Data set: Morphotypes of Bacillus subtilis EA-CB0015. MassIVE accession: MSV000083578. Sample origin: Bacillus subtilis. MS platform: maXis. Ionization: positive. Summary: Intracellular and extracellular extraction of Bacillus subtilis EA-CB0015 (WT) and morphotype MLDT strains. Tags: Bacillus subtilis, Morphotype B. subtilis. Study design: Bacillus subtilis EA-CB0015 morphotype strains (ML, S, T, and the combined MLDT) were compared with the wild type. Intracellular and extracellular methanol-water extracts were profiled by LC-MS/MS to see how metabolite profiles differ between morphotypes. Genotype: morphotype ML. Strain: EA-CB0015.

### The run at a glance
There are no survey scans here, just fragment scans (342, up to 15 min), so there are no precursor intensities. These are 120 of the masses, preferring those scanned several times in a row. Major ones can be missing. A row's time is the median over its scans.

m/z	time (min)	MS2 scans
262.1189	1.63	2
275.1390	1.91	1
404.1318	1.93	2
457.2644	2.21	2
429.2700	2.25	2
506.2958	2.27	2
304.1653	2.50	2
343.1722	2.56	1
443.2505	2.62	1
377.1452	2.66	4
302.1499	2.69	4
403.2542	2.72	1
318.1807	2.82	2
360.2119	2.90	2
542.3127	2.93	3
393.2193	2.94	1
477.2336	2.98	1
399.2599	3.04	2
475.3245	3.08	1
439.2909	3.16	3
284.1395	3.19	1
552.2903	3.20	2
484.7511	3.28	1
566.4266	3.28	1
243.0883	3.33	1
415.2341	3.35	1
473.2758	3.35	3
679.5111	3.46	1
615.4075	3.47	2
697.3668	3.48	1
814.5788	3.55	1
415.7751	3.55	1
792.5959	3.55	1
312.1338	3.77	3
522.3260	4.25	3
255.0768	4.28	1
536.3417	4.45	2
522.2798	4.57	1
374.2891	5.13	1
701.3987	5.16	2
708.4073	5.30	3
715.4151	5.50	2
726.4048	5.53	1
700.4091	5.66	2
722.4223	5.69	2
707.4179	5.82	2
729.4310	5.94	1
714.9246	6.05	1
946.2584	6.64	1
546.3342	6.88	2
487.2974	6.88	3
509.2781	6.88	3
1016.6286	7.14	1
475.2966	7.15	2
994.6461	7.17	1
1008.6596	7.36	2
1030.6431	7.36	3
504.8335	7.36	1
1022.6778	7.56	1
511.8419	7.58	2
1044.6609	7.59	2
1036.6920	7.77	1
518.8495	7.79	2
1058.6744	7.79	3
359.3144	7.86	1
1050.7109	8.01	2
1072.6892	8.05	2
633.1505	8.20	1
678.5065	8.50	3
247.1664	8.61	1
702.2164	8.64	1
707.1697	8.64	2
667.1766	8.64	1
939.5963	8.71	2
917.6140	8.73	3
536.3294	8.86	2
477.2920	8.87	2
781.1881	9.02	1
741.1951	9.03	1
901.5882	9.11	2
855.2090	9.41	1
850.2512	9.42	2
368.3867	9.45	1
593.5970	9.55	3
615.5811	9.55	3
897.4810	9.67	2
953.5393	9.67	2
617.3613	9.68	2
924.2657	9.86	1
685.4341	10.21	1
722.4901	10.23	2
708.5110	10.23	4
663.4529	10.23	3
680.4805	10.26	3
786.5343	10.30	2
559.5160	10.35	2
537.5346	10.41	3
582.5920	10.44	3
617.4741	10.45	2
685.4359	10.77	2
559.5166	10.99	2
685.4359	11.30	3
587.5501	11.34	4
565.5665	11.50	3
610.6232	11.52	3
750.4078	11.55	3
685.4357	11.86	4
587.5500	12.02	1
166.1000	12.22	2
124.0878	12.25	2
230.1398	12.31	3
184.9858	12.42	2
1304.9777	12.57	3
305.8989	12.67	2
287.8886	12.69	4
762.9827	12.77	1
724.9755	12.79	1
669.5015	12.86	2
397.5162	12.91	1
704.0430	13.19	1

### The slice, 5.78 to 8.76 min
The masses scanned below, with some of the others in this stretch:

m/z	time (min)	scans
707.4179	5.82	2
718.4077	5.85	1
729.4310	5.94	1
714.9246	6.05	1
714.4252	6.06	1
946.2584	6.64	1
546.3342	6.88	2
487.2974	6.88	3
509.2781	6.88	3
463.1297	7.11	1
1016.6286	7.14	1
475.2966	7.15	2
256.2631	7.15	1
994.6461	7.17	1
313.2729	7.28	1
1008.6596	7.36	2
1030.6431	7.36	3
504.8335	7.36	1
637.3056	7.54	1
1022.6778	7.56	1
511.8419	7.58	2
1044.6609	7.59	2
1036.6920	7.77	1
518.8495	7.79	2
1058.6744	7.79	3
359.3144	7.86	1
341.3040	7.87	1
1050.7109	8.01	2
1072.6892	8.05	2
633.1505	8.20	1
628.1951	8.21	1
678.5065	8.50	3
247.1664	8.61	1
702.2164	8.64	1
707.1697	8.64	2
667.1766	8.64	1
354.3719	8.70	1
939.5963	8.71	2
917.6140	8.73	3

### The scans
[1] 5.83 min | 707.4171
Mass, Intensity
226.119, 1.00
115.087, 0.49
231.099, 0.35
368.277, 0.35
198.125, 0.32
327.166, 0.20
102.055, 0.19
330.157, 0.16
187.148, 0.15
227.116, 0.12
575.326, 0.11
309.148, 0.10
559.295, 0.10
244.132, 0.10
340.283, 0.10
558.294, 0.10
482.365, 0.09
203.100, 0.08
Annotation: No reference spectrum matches. No confident formula. Fragments with one fitting formula: 115.087 C5H11N2O+, 102.055 C4H8NO2+.

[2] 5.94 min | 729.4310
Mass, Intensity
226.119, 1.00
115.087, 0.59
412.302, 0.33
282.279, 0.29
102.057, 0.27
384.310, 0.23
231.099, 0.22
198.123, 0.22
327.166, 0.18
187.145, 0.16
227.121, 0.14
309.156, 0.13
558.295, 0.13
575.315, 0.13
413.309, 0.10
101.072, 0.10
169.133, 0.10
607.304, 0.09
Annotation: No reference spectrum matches. No confident formula. Fragments with one fitting formula: 115.087 C5H11N2O+, 101.072 C4H9N2O+.

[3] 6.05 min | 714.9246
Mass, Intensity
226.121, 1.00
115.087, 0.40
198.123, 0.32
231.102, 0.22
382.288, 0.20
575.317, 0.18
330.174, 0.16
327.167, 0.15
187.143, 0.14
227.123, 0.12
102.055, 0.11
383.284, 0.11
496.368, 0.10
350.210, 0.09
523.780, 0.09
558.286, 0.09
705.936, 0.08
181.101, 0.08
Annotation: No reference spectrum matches. No confident formula. Fragments with one fitting formula: 115.087 C5H11N2O+, 102.055 C4H8NO2+.

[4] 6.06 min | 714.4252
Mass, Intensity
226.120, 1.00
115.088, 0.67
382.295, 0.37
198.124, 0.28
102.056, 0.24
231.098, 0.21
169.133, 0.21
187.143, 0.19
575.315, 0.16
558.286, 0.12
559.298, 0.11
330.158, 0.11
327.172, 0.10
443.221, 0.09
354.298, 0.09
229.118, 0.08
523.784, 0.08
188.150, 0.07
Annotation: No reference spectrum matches. No confident formula. Fragments with one fitting formula: 115.088 C5H11N2O+, 102.056 C4H8NO2+.

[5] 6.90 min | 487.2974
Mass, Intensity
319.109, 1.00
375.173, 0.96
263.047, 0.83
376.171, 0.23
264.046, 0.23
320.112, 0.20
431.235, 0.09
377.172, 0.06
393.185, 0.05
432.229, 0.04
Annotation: [M+H]+ of C29H43O4P; best candidate, uncertain: CC(C)(C)c1cc2c(c(C(C)(C)C)c1)OP(=O)(O)Oc1c(cc(C(C)(C)C)cc1C(C)(C)C)C2. This scan alone may not settle the call.
Structure candidates for C29H43O4P [M+H]+, most likely first:
CC(C)(C)c1cc2c(c(C(C)(C)C)c1)OP(=O)(O)Oc1c(cc(C(C)(C)C)cc1C(C)(C)C)C2, p=0.53
none of these, p=0.47

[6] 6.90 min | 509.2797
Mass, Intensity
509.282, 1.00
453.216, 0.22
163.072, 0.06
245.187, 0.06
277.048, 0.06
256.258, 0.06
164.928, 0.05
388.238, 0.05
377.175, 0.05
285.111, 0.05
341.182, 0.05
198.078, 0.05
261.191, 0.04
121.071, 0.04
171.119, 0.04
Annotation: Comes out with scan 5, and the two masses fit one molecule, C29H43O4P, as [M+H]+ there and [M+Na]+ here. So this ion is probably C29H43NaO4P+.

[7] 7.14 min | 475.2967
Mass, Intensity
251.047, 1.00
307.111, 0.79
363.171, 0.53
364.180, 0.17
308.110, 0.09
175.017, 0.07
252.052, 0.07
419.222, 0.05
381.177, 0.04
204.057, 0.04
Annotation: Peaks explained: 363.171 C20H28O4P+, 307.111 C16H20O4P+, 251.047 C12H12O4P+. C28H44O4P+; most likely C28H43O4P as [M+H]+. No structure assigned. Class: Organic phosphoric acids and derivatives.

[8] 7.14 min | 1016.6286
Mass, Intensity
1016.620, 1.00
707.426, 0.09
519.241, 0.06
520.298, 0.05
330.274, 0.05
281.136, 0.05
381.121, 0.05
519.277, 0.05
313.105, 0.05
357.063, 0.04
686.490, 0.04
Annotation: [M+Na]+ of C50H87N7O13; a weak lead is Lipopeptide NO, CC(C)CCCCCCC1CC(=O)NC(CCC(=O)O)C(=O)NC(CC(C)C)C(=O)NC(CC(C)C)C(=O)NC(C(C)C)C(=O)NC(CC(=O)O)C(=O)NC(CC(C)C)C(=O)NC(CC(C)C)C(=O)O1 or something close to it. Another ion of the same compound would help confirm this.

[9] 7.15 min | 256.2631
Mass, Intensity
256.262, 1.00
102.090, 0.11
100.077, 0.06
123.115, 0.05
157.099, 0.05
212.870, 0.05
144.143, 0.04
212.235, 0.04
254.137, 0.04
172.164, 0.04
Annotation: Tentative composition C16H34NO+. This scan alone may not settle the call.

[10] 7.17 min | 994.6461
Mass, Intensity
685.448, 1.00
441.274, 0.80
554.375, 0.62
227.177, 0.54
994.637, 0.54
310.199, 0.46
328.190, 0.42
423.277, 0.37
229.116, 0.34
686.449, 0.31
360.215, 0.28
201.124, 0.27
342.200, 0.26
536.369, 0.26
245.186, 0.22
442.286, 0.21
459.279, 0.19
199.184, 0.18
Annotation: Elutes with scan 8, and together they fit one molecule, C50H87N7O13, as [M+Na]+ there and [M+H]+ here. [M+H]+ of C50H87N7O13; a weak lead is Lipopeptide NO, CC(C)CCCCCCC1CC(=O)NC(CCC(=O)O)C(=O)NC(CC(C)C)C(=O)NC(CC(C)C)C(=O)NC(C(C)C)C(=O)NC(CC(=O)O)C(=O)NC(CC(C)C)C(=O)NC(CC(C)C)C(=O)O1 or something close to it.
Structure candidates for C50H87N7O13 [M+H]+, most likely first:
Lipopeptide NO, CC(C)CCCCCCC1CC(=O)NC(CCC(=O)O)C(=O)NC(CC(C)C)C(=O)NC(CC(C)C)C(=O)NC(C(C)C)C(=O)NC(CC(=O)O)C(=O)NC(CC(C)C)C(=O)NC(CC(C)C)C(=O)O1, p=0.07
CCCCCCCCCC1CC(=O)NC(CCC(=O)O)C(=O)NC(CC(C)C)C(=O)NC(CC(C)C)C(=O)NC(C(C)C)C(=O)NC(CC(=O)O)C(=O)NC(CC(C)C)C(=O)NC(CC(C)C)C(=O)O1, p=0.03
none of these, p=0.90

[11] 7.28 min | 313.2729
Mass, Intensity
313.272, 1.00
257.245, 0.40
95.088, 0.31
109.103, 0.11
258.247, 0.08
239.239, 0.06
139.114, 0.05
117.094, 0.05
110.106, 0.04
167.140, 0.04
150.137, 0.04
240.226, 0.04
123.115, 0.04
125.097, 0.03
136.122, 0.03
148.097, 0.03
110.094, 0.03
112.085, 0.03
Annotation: Tentative composition C19H37O3+.

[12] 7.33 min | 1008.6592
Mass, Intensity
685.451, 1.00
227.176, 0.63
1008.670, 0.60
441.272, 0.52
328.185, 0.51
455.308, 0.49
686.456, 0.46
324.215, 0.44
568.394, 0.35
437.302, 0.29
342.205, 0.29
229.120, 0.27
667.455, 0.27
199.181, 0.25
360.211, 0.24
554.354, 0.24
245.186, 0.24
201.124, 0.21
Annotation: Likely Surfactin A, CC(C)CCCCCCCC1CC(=O)NC(CCC(=O)O)C(=O)NC(CC(C)C)C(=O)NC(CC(C)C)C(=O)NC(C(C)C)C(=O)NC(CC(=O)O)C(=O)NC(CC(C)C)C(=O)NC(CC(C)C)C(=O)O1 or a close isomer (C51H89N7O13, [M+H]+). Class: Peptidomimetics.
Structure candidates for C51H89N7O13 [M+H]+, most likely first:
Surfactin A, CC(C)CCCCCCCC1CC(=O)NC(CCC(=O)O)C(=O)NC(CC(C)C)C(=O)NC(CC(C)C)C(=O)NC(C(C)C)C(=O)NC(CC(=O)O)C(=O)NC(CC(C)C)C(=O)NC(CC(C)C)C(=O)O1, p=0.13
CCC(C)CCCCCCC1CC(=O)NC(CCC(=O)O)C(=O)NC(CC(C)C)C(=O)NC(CC(C)C)C(=O)NC(C(C)C)C(=O)NC(CC(=O)O)C(=O)NC(CC(C)C)C(=O)NC(CC(C)C)C(=O)O1, p=0.07
CCC(C)C1NC(=O)C(CC(C)C)NC(=O)C(CC(=O)O)NC(=O)C(C(C)C)NC(=O)C(CC(C)C)NC(=O)C(CC(C)C)NC(=O)C(CCC(=O)O)NC(=O)CC(CCCCCCCC(C)C)OC1=O, p=0.05
none of these, p=0.75

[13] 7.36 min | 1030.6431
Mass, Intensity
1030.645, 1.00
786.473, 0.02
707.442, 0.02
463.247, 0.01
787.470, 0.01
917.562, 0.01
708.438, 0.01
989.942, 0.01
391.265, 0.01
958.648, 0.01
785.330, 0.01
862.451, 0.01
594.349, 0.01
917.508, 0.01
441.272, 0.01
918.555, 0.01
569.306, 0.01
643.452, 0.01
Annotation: Elutes with scan 12, and together they fit one molecule, C51H89N7O13, as [M+H]+ there and [M+Na]+ here. The ion is then C51H89N7NaO13+.
Structure candidates for C51H89N7O13 [M+Na]+, most likely first:
Surfactin A, CC(C)CCCCCCCC1CC(=O)NC(CCC(=O)O)C(=O)NC(CC(C)C)C(=O)NC(CC(C)C)C(=O)NC(C(C)C)C(=O)NC(CC(=O)O)C(=O)NC(CC(C)C)C(=O)NC(CC(C)C)C(=O)O1, p=0.10
CCC(C)CCCCCCC1CC(=O)NC(CCC(=O)O)C(=O)NC(CC(C)C)C(=O)NC(CC(C)C)C(=O)NC(C(C)C)C(=O)NC(CC(=O)O)C(=O)NC(CC(C)C)C(=O)NC(CC(C)C)C(=O)O1, p=0.03
none of these, p=0.87

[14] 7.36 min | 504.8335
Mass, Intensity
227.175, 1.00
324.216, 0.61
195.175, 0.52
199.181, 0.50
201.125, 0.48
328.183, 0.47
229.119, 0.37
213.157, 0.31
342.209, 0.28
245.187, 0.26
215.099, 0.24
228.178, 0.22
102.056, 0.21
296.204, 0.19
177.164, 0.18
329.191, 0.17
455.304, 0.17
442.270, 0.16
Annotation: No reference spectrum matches. No confident formula. Fragments with one fitting formula: 102.056 C4H8NO2+.

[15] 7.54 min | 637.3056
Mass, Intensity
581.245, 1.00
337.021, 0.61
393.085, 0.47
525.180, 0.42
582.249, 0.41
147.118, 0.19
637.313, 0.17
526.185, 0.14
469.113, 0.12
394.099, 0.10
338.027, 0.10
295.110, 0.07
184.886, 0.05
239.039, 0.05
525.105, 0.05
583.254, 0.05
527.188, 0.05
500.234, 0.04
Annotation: Tentative composition C33H51O8P2+.
Structure candidates for C33H50O8P2 [M+H]+, most likely first:
CC(C)(C)c1ccc(OP2(=O)OCC3(CO2)COP(=O)(Oc2ccc(C(C)(C)C)cc2C(C)(C)C)OC3)c(C(C)(C)C)c1, p=0.47
none of these, p=0.53

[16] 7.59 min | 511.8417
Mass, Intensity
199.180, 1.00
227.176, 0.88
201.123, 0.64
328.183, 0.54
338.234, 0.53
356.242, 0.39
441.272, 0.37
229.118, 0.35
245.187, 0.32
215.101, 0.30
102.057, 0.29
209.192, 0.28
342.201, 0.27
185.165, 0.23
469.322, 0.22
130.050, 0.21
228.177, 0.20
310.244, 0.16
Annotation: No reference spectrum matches. No confident formula. Fragments with one fitting formula: 130.050 C5H8NO3+.

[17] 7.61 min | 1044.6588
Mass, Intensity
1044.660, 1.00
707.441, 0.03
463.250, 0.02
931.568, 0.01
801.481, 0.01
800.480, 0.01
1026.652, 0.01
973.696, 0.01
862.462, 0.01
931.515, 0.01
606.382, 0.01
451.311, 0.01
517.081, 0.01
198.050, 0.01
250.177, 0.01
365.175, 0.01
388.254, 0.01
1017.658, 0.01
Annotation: Assigned ions: 1026.652 C52H89N7NaO12+, 1017.658 C51H90N6NaO13+, 862.462 C39H65N7NaO13+. Likely Surfactin B, CC(C)CCCCCCCCC1CC(=O)NC(CCC(=O)O)C(=O)NC(CC(C)C)C(=O)NC(CC(C)C)C(=O)NC(C(C)C)C(=O)NC(CC(=O)O)C(=O)NC(CC(C)C)C(=O)NC(CC(C)C)C(=O)O1 or a close isomer (C52H91N7O13, [M+Na]+). Class: Peptidomimetics.
Structure candidates for C52H91N7O13 [M+Na]+, most likely first:
Surfactin B, CC(C)CCCCCCCCC1CC(=O)NC(CCC(=O)O)C(=O)NC(CC(C)C)C(=O)NC(CC(C)C)C(=O)NC(C(C)C)C(=O)NC(CC(=O)O)C(=O)NC(CC(C)C)C(=O)NC(CC(C)C)C(=O)O1, p=0.25
Surfactin, CCCCCCCCCCCC1CC(=O)NC(CCC(=O)O)C(=O)NC(CC(C)C)C(=O)NC(CC(C)C)C(=O)NC(C(C)C)C(=O)NC(CC(=O)O)C(=O)NC(CC(C)C)C(=O)NC(CC(C)C)C(=O)O1, p=0.07
none of these, p=0.68

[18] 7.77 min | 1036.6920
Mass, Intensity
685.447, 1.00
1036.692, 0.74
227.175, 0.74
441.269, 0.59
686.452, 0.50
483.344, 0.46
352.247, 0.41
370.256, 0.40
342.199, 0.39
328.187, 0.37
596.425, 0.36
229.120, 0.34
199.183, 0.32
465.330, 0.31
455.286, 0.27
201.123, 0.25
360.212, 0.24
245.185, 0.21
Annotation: C53H94N7O13+; most likely C53H93N7O13 as [M+H]+. No structure assigned.
Structure candidates for C53H93N7O13 [M+H]+, most likely first:
Surfactin C, CC(C)CCCCCCCCCC1CC(O)=NC(CCC(=O)O)C(O)=NC(CC(C)C)C(O)=NC(CC(C)C)C(O)=NC(C(C)C)C(O)=NC(CC(=O)O)C(O)=NC(CC(C)C)C(O)=NC(CC(C)C)C(=O)O1, p=0.11
CCCCCCCCCCCCC1CC(=O)NC(CCC(=O)O)C(=O)NC(CC(C)C)C(=O)NC(CC(C)C)C(=O)NC(C(C)C)C(=O)NC(CC(=O)O)C(=O)NC(CC(C)C)C(=O)NC(CC(C)C)C(=O)O1, p=0.11
CCC(C)CCCCCCCCC1CC(O)=NC(CCC(=O)O)C(O)=NC(CC(C)C)C(O)=NC(CC(C)C)C(O)=NC(C(C)C)C(O)=NC(CC(=O)O)C(O)=NC(CC(C)C)C(O)=NC(CC(C)C)C(=O)O1, p=0.06
CC(C)CCCCCCCCCCC1OC(=O)C(CC(C)C)NC(=O)C(CC(C)C)NC(=O)C(CC(=O)O)NC(=O)C(C(C)C)NC(=O)C(CC(C)C)NC(=O)C(CC(C)C)NC(=O)C(CCC(=O)O)NC1=O, p=0.04
none of these, p=0.68

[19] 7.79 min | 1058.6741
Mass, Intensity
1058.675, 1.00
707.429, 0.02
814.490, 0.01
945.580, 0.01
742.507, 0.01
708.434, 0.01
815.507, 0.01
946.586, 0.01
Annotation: Elutes with scan 18, and together they fit one molecule, C53H93N7O13, as [M+H]+ there and [M+Na]+ here. [M+Na]+ of C53H93N7O13; a weak lead is CCCCCCCCCCCCCC1CC(=O)NC(CCC(=O)O)C(=O)NC(C(C)C)C(=O)NC(CC(C)C)C(=O)NC(C(C)C)C(=O)NC(CC(=O)O)C(=O)NC(CC(C)C)C(=O)NC(CC(C)C)C(=O)O1 or something close to it.

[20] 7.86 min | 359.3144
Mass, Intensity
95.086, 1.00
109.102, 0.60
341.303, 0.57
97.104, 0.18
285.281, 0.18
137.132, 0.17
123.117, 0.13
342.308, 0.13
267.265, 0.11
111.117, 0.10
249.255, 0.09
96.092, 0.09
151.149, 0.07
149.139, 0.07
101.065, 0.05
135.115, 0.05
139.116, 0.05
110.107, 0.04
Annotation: Probably MG 18:0, C21H42O4, as [M+H]+.

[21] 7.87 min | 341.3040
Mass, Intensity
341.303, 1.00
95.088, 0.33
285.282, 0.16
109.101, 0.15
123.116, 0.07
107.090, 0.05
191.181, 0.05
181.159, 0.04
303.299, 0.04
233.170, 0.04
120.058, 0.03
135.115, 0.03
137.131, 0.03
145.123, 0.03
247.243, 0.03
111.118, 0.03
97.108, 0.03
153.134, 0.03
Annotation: Elutes with scan 20, and together they fit one molecule, C21H42O4, as [M+H]+ there and [M+H-H2O]+ here. That would make the ion C21H41O3+.

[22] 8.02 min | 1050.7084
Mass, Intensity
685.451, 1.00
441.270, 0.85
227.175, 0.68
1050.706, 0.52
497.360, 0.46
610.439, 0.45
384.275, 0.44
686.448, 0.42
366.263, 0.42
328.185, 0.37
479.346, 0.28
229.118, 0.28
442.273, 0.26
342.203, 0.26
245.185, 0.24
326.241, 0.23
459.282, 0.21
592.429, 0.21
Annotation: Fragment formulas: 326.241 C12H32N5O5+, 227.175 C12H23N2O2+. Surfactin D, CC(C)CCCCCCCCCCC1CC(=O)NC(CCC(=O)O)C(=O)NC(CC(C)C)C(=O)NC(CC(C)C)C(=O)NC(C(C)C)C(=O)NC(CC(=O)O)C(=O)NC(CC(C)C)C(=O)NC(CC(C)C)C(=O)O1 or a close isomer (C54H95N7O13, [M+H]+). Class: Peptidomimetics.
Structure candidates for C54H95N7O13 [M+H]+, most likely first:
Surfactin D, CC(C)CCCCCCCCCCC1CC(=O)NC(CCC(=O)O)C(=O)NC(CC(C)C)C(=O)NC(CC(C)C)C(=O)NC(C(C)C)C(=O)NC(CC(=O)O)C(=O)NC(CC(C)C)C(=O)NC(CC(C)C)C(=O)O1, p=0.05
CCCCCCCCCCCCCC1CC(=O)NC(CCC(=O)O)C(=O)NC(CC(C)C)C(=O)NC(CC(C)C)C(=O)NC(C(C)C)C(=O)NC(CC(=O)O)C(=O)NC(CC(C)C)C(=O)NC(CC(C)C)C(=O)O1 (in silico), p=0.04
CCCC1NC(=O)C(CCC(=O)O)NC(=O)CC(CCCCCCCCCCCC(C)C)OC(=O)C(C(C)C)NC(=O)C(CC(C)C)NC(=O)C(CC(=O)O)NC(=O)C(CC(C)C)NC(=O)C(CC(C)C)NC1=O, p=0.04
none of these, p=0.87

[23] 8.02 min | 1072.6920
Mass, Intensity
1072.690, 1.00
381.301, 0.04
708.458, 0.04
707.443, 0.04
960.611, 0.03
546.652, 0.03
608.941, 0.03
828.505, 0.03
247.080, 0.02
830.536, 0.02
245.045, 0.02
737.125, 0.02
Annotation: Appears at about the same time as scan 22, and together they fit one molecule, C54H95N7O13, as [M+H]+ there and [M+Na]+ here. The ion is then C54H95N7NaO13+.

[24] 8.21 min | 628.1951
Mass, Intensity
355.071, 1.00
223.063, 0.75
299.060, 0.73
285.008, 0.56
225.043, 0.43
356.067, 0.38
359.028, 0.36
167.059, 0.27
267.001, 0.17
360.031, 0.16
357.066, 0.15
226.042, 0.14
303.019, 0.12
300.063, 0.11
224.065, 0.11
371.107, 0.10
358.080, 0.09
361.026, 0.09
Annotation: Likely siloxane background ion.

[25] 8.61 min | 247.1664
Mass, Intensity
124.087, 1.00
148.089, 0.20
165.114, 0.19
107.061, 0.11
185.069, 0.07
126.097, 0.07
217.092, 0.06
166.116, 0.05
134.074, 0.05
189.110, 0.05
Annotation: Tentative composition C12H19N6+. The call may need more than this one scan.

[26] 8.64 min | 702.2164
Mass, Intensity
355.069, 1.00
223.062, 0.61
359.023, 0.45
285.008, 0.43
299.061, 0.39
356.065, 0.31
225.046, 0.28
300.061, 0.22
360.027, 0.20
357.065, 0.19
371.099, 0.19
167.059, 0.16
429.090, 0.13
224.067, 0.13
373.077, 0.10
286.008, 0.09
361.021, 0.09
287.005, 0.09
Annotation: Likely siloxane background ion.

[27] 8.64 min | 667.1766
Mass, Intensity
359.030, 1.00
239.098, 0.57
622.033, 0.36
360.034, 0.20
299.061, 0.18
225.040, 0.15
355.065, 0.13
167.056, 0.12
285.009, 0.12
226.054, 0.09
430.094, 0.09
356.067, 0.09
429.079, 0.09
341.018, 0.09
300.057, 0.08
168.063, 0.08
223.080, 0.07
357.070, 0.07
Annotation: Likely siloxane background ion. This scan alone may not settle the call.

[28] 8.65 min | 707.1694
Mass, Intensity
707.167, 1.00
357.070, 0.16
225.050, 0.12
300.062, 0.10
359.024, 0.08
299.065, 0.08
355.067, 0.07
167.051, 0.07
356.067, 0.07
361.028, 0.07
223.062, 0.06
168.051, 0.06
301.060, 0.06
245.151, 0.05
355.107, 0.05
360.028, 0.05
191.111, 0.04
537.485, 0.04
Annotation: Likely siloxane background ion. This scan alone may not settle the call.

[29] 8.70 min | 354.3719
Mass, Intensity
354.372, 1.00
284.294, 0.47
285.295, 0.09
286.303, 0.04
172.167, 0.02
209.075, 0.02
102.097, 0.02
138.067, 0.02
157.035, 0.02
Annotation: C23H48NO+; most likely C23H47NO as [M+H]+. No structure assigned.
Structure candidates for C23H47NO [M+H]+, most likely first:
amylamine-C18:0, CCCCCCCCCCCCCCCCCC(=O)NCCCCC, p=0.11
none of these, p=0.89

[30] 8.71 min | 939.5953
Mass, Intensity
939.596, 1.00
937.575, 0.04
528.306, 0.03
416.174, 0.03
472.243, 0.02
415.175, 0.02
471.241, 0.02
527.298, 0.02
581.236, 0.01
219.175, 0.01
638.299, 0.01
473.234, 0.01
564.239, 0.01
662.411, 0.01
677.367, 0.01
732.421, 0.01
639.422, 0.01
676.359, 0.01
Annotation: Tentative composition C56H84NaO10+.
Structure candidates for C56H84O10 [M+Na]+, most likely first:
CC(C)(C)c1cc(CCC(=O)OCC(CO)(COC(=O)CCc2cc(C(C)(C)C)c(O)c(C(C)(C)C)c2)COC(=O)CCc2cc(C(C)(C)C)c(O)c(C(C)(C)C)c2)cc(C(C)(C)C)c1O, p=0.38
none of these, p=0.62

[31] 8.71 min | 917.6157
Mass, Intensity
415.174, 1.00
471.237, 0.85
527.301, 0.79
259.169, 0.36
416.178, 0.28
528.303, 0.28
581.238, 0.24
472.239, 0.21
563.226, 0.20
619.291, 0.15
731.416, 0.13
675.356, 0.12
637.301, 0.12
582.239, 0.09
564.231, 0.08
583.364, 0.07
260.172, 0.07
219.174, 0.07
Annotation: [M+H]+ of C56H84O10, probably CC(C)(C)c1cc(CCC(=O)OCC(CO)(COC(=O)CCc2cc(C(C)(C)C)c(O)c(C(C)(C)C)c2)COC(=O)CCc2cc(C(C)(C)C)c(O)c(C(C)(C)C)c2)cc(C(C)(C)C)c1O.
Structure candidates for C56H84O10 [M+H]+, most likely first:
CC(C)(C)c1cc(CCC(=O)OCC(CO)(COC(=O)CCc2cc(C(C)(C)C)c(O)c(C(C)(C)C)c2)COC(=O)CCc2cc(C(C)(C)C)c(O)c(C(C)(C)C)c2)cc(C(C)(C)C)c1O, p=0.72
none of these, p=0.28

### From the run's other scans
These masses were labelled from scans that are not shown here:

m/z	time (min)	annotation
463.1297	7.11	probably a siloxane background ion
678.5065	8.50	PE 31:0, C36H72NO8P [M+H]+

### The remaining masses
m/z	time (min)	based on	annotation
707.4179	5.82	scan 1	unknown
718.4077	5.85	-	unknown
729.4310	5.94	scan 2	unknown
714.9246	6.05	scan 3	unknown
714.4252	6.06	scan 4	unknown
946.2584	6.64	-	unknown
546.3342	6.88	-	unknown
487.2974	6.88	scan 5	tentatively CC(C)(C)c1cc2c(c(C(C)(C)C)c1)OP(=O)(O)Oc1c(cc(C(C)(C)C)cc1C(C)(C)C)C2, C29H43O4P [M+H]+, usually a lab contaminant
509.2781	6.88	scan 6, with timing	probably [M+Na]+ of the molecule that gives 487.2974 (C29H43O4P), usually a lab contaminant
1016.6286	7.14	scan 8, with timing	probably [M+Na]+ of the molecule that gives 994.6461 (tentatively Lipopeptide NO or an isomer)
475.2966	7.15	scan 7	probably C28H43O4P [M+H]+
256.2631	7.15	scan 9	tentatively C16H34NO+
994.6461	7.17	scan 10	tentatively Lipopeptide NO or an isomer, C50H87N7O13 [M+H]+
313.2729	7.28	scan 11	tentatively C19H37O3+
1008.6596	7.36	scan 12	likely Surfactin A or an isomer, C51H89N7O13 [M+H]+
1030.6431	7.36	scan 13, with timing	probably [M+Na]+ of the molecule that gives 1008.6596 (likely Surfactin A or an isomer)
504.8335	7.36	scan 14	unknown
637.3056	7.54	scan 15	tentatively C33H51O8P2+
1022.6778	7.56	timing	probably [M+H]+ of the molecule that gives 1044.6609 (likely Surfactin B or an isomer)
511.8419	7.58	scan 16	unknown
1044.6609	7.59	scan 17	likely Surfactin B or an isomer, C52H91N7O13 [M+Na]+
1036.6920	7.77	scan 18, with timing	probably [M+H]+ of the molecule that gives 1058.6744 (C53H93N7O13)
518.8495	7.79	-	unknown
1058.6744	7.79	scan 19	tentatively CCCCCCCCCCCCCC1CC(=O)NC(CCC(=O)O)C(=O)NC(C(C)C)C(=O)NC(CC(C)C)C(=O)NC(C(C)C)C(=O)NC(CC(=O)O)C(=O)NC(CC(C)C)C(=O)NC(CC(C)C)C(=O)O1 or an isomer, C53H93N7O13 [M+Na]+
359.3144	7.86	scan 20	likely MG 18:0, C21H42O4 [M+H]+
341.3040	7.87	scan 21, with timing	probably [M+H-H2O]+ of the molecule that gives 359.3144 (likely MG 18:0)
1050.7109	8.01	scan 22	Surfactin D or an isomer, C54H95N7O13 [M+H]+
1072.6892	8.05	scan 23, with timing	probably [M+Na]+ of the molecule that gives 1050.7109 (Surfactin D or an isomer)
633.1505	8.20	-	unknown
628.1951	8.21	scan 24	probably a siloxane background ion
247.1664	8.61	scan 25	tentatively C12H19N6+
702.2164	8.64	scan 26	probably a siloxane background ion
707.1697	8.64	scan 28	probably a siloxane background ion
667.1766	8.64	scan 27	probably a siloxane background ion
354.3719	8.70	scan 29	probably C23H47NO [M+H]+
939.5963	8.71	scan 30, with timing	probably [M+Na]+ of the molecule that gives 917.6140 (C56H84O10), usually a lab contaminant
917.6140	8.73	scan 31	likely CC(C)(C)c1cc(CCC(=O)OCC(CO)(COC(=O)CCc2cc(C(C)(C)C)c(O)c(C(C)(C)C)c2)COC(=O)CCc2cc(C(C)(C)C)c(O)c(C(C)(C)C)c2)cc(C(C)(C)C)c1O, C56H84O10 [M+H]+, usually a lab contaminant

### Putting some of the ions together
- At 6.88 min, 2 masses probably come from one molecule, tentatively CC(C)(C)c1cc2c(c(C(C)(C)C)c1)OP(=O)(O)Oc1c(cc(C(C)(C)C)cc1C(C)(C)C)C2 (C29H43O4P), usually a lab contaminant: 487.2974 [M+H]+ and 509.2781 [M+Na]+.
- At 7.17 min, 2 masses probably come from one molecule, tentatively Lipopeptide NO or an isomer (C50H87N7O13): 994.6461 [M+H]+ and 1016.6286 [M+Na]+.
- At 7.36 min, 2 masses probably come from one molecule, likely Surfactin A or an isomer (C51H89N7O13): 1008.6596 [M+H]+ and 1030.6431 [M+Na]+.
- At 7.59 min, 2 masses probably come from one molecule, likely Surfactin B or an isomer (C52H91N7O13): 1044.6609 [M+Na]+ and 1022.6778 [M+H]+.
- At 7.79 min, 2 masses probably come from one molecule, tentatively CCCCCCCCCCCCCC1CC(=O)NC(CCC(=O)O)C(=O)NC(C(C)C)C(=O)NC(CC(C)C)C(=O)NC(C(C)C)C(=O)NC(CC(=O)O)C(=O)NC(CC(C)C)C(=O)NC(CC(C)C)C(=O)O1 or an isomer (C53H93N7O13): 1058.6744 [M+Na]+ and 1036.6920 [M+H]+.
- At 7.86 min, 2 masses probably come from one molecule, likely MG 18:0 (C21H42O4): 359.3144 [M+H]+ and 341.3040 [M+H-H2O]+.
- At 8.01 min, 2 masses probably come from one molecule, Surfactin D or an isomer (C54H95N7O13): 1050.7109 [M+H]+ and 1072.6892 [M+Na]+.
- At 8.73 min, 2 masses probably come from one molecule, likely CC(C)(C)c1cc(CCC(=O)OCC(CO)(COC(=O)CCc2cc(C(C)(C)C)c(O)c(C(C)(C)C)c2)COC(=O)CCc2cc(C(C)(C)C)c(O)c(C(C)(C)C)c2)cc(C(C)(C)C)c1O (C56H84O10), usually a lab contaminant: 917.6140 [M+H]+ and 939.5963 [M+Na]+.